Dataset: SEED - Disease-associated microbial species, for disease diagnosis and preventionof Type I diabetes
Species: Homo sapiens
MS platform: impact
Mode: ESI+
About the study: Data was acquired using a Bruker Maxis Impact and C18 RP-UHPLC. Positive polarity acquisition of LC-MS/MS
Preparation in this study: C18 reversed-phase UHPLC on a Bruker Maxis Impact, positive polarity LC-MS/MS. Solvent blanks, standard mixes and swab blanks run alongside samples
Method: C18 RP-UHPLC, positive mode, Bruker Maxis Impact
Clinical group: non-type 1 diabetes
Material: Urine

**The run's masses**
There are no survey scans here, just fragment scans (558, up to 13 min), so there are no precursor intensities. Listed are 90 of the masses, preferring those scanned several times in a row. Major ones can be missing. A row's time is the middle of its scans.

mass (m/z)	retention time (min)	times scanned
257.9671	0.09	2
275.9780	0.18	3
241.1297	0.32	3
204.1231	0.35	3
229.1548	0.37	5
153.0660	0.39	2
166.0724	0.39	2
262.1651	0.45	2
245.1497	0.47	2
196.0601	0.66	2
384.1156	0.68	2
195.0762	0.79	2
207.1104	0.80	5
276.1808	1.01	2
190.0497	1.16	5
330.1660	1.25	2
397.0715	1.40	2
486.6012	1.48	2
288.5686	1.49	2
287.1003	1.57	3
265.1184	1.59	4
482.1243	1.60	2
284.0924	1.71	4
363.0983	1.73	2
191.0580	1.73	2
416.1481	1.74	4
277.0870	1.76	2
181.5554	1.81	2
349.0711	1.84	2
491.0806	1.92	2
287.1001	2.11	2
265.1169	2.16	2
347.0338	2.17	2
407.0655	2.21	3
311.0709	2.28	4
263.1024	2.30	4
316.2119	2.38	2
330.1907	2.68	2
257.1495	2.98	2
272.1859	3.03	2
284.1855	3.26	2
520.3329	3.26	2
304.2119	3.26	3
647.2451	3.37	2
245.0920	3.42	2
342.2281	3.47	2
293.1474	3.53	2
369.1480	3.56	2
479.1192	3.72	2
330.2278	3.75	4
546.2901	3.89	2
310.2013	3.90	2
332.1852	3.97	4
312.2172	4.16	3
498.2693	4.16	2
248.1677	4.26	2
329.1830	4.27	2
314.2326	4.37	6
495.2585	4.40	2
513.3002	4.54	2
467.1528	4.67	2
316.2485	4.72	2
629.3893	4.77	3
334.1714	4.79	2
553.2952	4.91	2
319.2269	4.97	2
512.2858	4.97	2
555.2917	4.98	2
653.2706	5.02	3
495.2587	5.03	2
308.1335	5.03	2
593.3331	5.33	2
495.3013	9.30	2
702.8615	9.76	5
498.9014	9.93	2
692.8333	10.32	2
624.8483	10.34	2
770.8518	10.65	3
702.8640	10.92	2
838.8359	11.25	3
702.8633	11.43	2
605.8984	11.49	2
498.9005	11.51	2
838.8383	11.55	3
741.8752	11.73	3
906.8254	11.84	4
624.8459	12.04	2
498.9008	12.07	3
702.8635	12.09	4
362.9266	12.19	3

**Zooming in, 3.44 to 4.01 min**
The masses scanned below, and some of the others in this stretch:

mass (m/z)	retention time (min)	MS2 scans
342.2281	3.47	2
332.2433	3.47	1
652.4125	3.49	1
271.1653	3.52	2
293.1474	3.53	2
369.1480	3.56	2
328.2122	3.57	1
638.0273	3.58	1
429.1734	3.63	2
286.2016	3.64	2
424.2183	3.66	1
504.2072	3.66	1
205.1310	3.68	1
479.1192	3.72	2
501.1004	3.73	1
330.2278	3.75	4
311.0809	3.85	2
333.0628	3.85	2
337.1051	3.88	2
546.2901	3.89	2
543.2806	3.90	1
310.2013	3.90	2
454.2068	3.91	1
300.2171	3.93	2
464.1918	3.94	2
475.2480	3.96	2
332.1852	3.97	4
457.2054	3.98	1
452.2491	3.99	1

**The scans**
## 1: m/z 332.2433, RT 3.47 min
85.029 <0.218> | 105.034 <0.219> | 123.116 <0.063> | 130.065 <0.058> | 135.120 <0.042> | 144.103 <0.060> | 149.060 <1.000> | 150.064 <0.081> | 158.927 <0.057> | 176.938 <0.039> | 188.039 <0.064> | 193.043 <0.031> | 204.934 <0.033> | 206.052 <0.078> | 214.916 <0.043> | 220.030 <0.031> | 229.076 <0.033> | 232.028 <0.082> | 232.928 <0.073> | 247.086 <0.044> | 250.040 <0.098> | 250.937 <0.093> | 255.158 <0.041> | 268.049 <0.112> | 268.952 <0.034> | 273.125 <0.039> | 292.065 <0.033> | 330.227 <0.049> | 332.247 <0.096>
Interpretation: Best ion formula, uncertain: C17H34NO5+.

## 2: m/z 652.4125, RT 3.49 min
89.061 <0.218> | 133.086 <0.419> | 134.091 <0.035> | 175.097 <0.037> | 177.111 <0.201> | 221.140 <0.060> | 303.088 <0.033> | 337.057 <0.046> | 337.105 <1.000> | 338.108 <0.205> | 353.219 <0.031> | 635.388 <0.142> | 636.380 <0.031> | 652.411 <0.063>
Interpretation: Mass differences fit NH3 to 635.388. Best ion formula, uncertain: C28H62NO15+.

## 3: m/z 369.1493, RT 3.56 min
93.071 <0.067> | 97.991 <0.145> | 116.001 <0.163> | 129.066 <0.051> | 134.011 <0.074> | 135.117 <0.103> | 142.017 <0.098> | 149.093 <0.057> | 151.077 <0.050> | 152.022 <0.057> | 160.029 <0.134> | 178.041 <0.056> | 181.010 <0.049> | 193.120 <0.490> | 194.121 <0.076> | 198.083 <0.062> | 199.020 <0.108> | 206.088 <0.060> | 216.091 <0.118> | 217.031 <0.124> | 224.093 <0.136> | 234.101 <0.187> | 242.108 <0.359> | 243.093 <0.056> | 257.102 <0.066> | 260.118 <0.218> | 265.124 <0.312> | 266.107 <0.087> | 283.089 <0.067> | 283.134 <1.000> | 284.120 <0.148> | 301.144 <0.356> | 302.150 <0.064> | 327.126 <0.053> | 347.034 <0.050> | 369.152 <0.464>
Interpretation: Composition C16H26NaO8+; not identified further. A better scan would help confirm this.

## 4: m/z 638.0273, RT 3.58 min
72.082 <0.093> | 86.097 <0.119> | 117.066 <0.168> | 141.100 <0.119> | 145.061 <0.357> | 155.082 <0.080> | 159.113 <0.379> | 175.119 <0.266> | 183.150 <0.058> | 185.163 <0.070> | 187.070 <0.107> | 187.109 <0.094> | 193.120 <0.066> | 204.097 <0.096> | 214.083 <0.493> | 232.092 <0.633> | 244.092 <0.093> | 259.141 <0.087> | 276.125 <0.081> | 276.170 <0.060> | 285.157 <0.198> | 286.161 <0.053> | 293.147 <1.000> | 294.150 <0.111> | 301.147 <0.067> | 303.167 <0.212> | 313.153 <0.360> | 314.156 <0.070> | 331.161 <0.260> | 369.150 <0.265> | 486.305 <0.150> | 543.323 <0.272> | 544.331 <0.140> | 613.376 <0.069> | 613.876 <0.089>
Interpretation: Low-mass fragments fit 86.097 C5H12N+, 72.082 C4H10N+. Formula: undetermined. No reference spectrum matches.

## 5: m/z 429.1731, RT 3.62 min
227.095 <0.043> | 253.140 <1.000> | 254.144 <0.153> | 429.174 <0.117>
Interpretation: Mass differences fit C6H8O6 to 253.140. Ion C18H30NaO10+, likely [M+Na]+ of C18H30O10; structure open. A better scan would help confirm this.

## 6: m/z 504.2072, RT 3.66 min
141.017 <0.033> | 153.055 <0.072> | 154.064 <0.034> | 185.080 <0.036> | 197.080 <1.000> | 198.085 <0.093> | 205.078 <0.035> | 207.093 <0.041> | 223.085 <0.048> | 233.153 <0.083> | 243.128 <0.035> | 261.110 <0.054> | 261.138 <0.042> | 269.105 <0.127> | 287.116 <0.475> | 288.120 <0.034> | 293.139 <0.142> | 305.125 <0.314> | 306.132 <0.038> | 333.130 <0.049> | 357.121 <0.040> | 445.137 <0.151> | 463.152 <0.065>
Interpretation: Mass differences fit C3H9N to 445.137. Best ion formula, uncertain: C22H34NO12+.

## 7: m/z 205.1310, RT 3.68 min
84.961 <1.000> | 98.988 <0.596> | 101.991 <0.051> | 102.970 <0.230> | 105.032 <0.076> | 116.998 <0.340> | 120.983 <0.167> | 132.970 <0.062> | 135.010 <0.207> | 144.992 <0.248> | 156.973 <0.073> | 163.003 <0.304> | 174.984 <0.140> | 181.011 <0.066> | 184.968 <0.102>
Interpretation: Reads as inorganic or metal-containing ion. A better scan would help confirm this.

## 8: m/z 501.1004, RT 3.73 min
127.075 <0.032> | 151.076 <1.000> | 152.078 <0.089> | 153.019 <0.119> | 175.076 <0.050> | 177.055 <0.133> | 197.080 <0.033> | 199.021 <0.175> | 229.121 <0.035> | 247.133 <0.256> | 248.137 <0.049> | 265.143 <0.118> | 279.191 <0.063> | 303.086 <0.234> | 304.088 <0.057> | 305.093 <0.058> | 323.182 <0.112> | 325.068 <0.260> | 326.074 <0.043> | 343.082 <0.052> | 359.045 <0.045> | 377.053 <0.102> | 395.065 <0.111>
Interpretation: Mass differences fit C6H8O6 to 325.068. Best ion formula, uncertain: C22H22NaO12+.
Candidates for C22H22O12 [M+Na]+, with the chance of each: 0.16 Hesperetin 7-O-glucuronide, COc1ccc(C2CC(=O)c3c(O)cc(OC4OC(C(=O)O)C(O)C(O)C4O)cc3O2)cc1O; 0.09 Hesperetin 3'-O-glucuronide, COc1ccc(C2CC(=O)c3c(O)cc(O)cc3O2)cc1OC1OC(C(=O)O)C(O)C(O)C1O; 0.03 COc1cc(C2CC(=O)c3c(O)cc(OC4OC(C(=O)O)C(O)C(O)C4O)cc3O2)ccc1O (in silico); 0.72 not listed

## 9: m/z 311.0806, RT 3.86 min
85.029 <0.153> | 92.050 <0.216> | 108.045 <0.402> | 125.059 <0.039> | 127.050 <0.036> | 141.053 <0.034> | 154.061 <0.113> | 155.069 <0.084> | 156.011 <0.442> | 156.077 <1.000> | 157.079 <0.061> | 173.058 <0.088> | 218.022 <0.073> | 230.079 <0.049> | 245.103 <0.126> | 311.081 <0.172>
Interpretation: [M+H]+ of C12H14N4O4S, probably Sulfadimethoxine, COc1cc(NS(=O)(=O)c2ccc(N)cc2)nc(OC)n1. Likely class: Benzene and substituted derivatives.
Candidates for C12H14N4O4S [M+H]+, with the chance of each: 0.78 Sulfadimethoxine, COc1cc(NS(=O)(=O)c2ccc(N)cc2)nc(OC)n1; 0.09 sulphamoprine, COc1cc(OC)nc(NS(=O)(=O)c2ccc(N)cc2)n1; 0.05 Sulfadoxine, COc1ncnc(NS(=O)(=O)c2ccc(N)cc2)c1OC; 0.08 not listed

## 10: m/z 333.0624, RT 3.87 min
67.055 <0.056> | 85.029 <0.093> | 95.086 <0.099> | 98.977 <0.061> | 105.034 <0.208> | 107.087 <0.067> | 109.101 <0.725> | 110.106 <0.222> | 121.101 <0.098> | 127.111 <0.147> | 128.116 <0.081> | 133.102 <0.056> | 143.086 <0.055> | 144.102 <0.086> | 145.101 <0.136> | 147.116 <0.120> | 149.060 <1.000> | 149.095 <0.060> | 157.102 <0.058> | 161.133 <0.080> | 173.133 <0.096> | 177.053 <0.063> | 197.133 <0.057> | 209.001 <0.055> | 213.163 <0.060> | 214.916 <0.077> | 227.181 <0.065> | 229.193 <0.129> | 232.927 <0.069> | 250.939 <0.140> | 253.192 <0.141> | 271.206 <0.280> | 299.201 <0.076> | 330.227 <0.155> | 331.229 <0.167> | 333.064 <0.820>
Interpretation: Elutes with scan 9, and the two masses fit one molecule, C12H14N4O4S, as [M+H]+ there and [M+Na]+ here. [M+Na]+ of C12H14N4O4S, probably Sulfadimethoxine, COc1cc(NS(=O)(=O)c2ccc(N)cc2)nc(OC)n1. Likely class: Benzene and substituted derivatives. Another ion of the same compound would help confirm this.

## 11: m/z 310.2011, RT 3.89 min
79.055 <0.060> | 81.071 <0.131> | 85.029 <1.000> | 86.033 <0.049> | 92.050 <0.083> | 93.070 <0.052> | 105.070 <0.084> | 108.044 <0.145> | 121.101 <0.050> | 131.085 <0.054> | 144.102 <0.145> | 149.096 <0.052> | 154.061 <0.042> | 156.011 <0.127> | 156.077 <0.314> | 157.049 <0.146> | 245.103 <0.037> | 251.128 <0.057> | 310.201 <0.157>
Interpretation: [M+H]+ of CAR 10:3, C17H27NO4 (rule-based lipid annotation).

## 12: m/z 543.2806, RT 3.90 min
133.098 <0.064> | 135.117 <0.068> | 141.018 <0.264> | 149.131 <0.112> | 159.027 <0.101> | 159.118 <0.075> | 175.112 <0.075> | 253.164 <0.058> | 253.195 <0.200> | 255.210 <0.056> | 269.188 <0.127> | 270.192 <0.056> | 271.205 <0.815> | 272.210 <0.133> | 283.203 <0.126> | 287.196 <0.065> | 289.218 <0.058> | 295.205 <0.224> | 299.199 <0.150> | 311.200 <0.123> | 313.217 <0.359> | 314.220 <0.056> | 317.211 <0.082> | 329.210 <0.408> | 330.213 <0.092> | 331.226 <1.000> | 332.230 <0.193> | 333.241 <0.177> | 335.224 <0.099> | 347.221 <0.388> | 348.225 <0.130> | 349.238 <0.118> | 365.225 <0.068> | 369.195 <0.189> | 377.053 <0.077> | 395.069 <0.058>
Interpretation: Ion C27H43O11+, likely [M+H]+ of C27H42O11; structure open.
Candidates for C27H42O11 [M+H]+, with the chance of each: 0.27 Cortolone-3-glucuronide, CC12CC(OC3OC(C(=O)O)C(O)C(O)C3O)CCC1CCC1C2C(=O)CC2(C)C1CCC2(O)C(O)CO; 0.10 CC12CCC(O)CC1CCC1C2C(O)CC2(C)C1CCC2(O)C(=O)COC1OC(C(=O)O)C(O)C(O)C1O; 0.09 CC12CCC(OC3OC(C(=O)O)C(O)C(O)C3O)CC1CCC1C2C(=O)CC2(C)C1CCC2(O)C(O)CO; 0.05 CC12CCC(O)CC1CCC1C2C(=O)CC2(C)C1CCC2(OC(=O)C(O)C(O)C(O)C(O)CO)C(=O)CO; 0.49 not listed

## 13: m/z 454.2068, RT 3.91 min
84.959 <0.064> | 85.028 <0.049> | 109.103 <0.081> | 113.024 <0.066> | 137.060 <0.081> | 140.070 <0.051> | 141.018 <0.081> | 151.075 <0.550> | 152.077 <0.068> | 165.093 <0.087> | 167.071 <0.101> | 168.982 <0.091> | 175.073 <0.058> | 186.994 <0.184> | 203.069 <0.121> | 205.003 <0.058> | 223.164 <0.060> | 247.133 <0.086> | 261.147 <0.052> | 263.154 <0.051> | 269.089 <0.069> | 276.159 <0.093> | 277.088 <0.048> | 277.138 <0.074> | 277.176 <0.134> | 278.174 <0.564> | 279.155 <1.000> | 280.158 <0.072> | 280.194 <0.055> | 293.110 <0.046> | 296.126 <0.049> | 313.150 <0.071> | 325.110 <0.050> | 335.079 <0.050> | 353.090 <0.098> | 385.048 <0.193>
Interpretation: Mass differences fit C6H8O6 to 278.174. Ion C22H32NO9+, likely [M+H]+ of C22H31NO9; structure open. A better scan would help confirm this.
Candidates for C22H31NO9 [M+H]+, with the chance of each: 0.07 O=C(O)C1OC(Oc2cc(CCCCC(=O)N3CCCCC3)ccc2O)C(O)C(O)C1O (in silico); 0.07 O=C(O)C1OC(Oc2ccc(CCCCC(=O)N3CCCCC3)cc2O)C(O)C(O)C1O (in silico); 0.86 not listed

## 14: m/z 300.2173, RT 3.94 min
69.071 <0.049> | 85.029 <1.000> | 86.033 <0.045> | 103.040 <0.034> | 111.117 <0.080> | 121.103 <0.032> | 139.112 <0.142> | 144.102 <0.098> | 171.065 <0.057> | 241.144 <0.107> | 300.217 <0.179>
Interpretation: Fragments are those of a acylcarnitine. Mass fits CAR 9:1, C16H29NO4, as [M+H]+.

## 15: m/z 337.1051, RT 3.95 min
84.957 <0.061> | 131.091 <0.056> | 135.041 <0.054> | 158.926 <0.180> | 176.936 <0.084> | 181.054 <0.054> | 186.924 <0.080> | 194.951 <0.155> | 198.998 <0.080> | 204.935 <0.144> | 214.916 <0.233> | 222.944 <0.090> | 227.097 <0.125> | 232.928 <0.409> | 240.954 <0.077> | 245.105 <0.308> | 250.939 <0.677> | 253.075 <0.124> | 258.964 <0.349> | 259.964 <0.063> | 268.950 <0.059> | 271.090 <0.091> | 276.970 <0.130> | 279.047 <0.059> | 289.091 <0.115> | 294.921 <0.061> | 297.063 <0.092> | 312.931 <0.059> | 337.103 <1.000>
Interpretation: Best ion formula, uncertain: C18H18NaO5+. Another ion of the same compound would help confirm this. Much of the strong signal is not assigned to this ion.

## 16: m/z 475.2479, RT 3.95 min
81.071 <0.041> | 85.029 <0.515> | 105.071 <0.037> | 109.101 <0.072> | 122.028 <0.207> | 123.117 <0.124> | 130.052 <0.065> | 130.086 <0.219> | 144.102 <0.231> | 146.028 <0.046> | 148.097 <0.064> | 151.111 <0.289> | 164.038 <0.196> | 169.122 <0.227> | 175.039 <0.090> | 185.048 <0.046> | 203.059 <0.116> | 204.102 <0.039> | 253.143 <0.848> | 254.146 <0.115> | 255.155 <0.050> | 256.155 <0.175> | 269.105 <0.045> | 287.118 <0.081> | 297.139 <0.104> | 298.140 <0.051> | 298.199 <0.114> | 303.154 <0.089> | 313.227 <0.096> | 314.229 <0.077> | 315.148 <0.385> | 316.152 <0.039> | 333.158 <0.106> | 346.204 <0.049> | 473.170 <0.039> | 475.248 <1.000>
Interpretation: Ion C22H39N2O7S+, likely [M+H]+ of C22H38N2O7S; structure open.
Candidates for C22H38N2O7S [M+H]+, with the chance of each: 0.12 CCCCCC=CC(CC(=O)OC(CC(=O)[O-])C[N+](C)(C)C)SCC(NC(C)=O)C(=O)O (in silico); 0.04 CCCCCC=CC(CC(=O)OC(CCC(=O)[O-])[N+](C)(C)C)SCC(NC(C)=O)C(=O)O (in silico); 0.84 not listed

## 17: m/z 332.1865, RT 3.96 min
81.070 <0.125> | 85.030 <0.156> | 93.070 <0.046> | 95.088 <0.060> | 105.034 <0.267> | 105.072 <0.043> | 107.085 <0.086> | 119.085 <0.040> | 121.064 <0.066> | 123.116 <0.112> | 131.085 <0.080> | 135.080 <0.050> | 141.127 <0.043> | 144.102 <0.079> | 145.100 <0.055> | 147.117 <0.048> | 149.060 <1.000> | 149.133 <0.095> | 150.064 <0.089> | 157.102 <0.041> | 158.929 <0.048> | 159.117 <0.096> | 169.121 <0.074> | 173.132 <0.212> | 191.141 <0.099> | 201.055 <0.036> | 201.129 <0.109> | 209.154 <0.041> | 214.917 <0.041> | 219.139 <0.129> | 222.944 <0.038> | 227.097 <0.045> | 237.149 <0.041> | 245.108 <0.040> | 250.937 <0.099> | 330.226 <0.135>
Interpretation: Appears at about the same time as scan 11, and the two masses fit one molecule, C17H27NO4, as [M+H]+ there and [M+Na]+ here. Going by this scan only: Best ion formula, uncertain: C16H30NO4S+. A better scan would help confirm this.

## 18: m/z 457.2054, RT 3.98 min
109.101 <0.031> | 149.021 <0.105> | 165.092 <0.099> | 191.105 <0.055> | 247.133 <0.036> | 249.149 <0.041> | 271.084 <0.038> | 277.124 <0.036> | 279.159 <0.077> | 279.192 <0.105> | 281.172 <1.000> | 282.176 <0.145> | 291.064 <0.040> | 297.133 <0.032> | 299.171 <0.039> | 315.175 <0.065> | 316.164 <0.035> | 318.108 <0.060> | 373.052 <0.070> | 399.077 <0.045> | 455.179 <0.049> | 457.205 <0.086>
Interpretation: Mass differences fit C6H8O6 to 281.172. Ion C20H34NaO10+, likely [M+Na]+ of C20H34O10; structure open. Another ion of the same compound would help confirm this.

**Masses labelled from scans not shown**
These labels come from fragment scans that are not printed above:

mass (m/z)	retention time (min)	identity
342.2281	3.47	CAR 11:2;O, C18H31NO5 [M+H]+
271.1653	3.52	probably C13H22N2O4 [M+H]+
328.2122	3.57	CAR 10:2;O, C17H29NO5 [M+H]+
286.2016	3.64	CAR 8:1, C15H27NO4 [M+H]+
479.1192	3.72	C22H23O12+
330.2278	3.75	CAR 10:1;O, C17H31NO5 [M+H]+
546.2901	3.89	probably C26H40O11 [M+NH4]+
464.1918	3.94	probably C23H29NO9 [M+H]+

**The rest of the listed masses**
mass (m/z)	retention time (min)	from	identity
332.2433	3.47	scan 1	tentatively C17H34NO5+
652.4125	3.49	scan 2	tentatively C28H62NO15+
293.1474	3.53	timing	probably [M+Na]+ of the molecule that gives 271.1653 (C13H22N2O4)
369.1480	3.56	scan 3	probably C16H26NaO8+
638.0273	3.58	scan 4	no label
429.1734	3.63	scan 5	probably C18H30O10 [M+Na]+
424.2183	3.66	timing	probably [M+NH4]+ of the molecule that gives 429.1734 (C18H30O10)
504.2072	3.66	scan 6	tentatively C22H34NO12+
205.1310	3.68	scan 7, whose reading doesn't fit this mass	no label
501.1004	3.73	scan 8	tentatively C22H22NaO12+
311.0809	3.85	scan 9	likely Sulfadimethoxine, C12H14N4O4S [M+H]+, often an added standard
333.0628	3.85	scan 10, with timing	probably [M+Na]+ of the molecule that gives 311.0809 (likely Sulfadimethoxine), often an added standard
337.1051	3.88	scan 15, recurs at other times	tentatively C18H18NaO5+ (the spectrum may be mixed) (perhaps background, or a peak's tail)
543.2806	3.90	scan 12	probably C27H42O11 [M+H]+
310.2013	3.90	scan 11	CAR 10:3, C17H27NO4 [M+H]+
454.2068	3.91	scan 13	probably C22H31NO9 [M+H]+
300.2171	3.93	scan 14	CAR 9:1, C16H29NO4 [M+H]+
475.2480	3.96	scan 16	probably C22H38N2O7S [M+H]+
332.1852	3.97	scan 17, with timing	tentatively C16H30NO4S+, though it may just be [M+Na]+ of the molecule that gives 310.2013 (CAR 10:3)
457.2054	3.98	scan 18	probably C20H34O10 [M+Na]+
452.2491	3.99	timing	probably [M+NH4]+ of the molecule that gives 457.2054 (C20H34O10)

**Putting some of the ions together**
- At 3.52 min, 2 masses probably come from one molecule, C13H22N2O4: 271.1653 [M+H]+ and 293.1474 [M+Na]+.
- At 3.63 min, 2 masses probably come from one molecule, C18H30O10: 429.1734 [M+Na]+ and 424.2183 [M+NH4]+.
- At 3.85 min, 2 masses probably come from one molecule, likely Sulfadimethoxine (C12H14N4O4S), often an added standard: 311.0809 [M+H]+ and 333.0628 [M+Na]+.
- At 3.98 min, 2 masses probably come from one molecule, C20H34O10: 457.2054 [M+Na]+ and 452.2491 [M+NH4]+.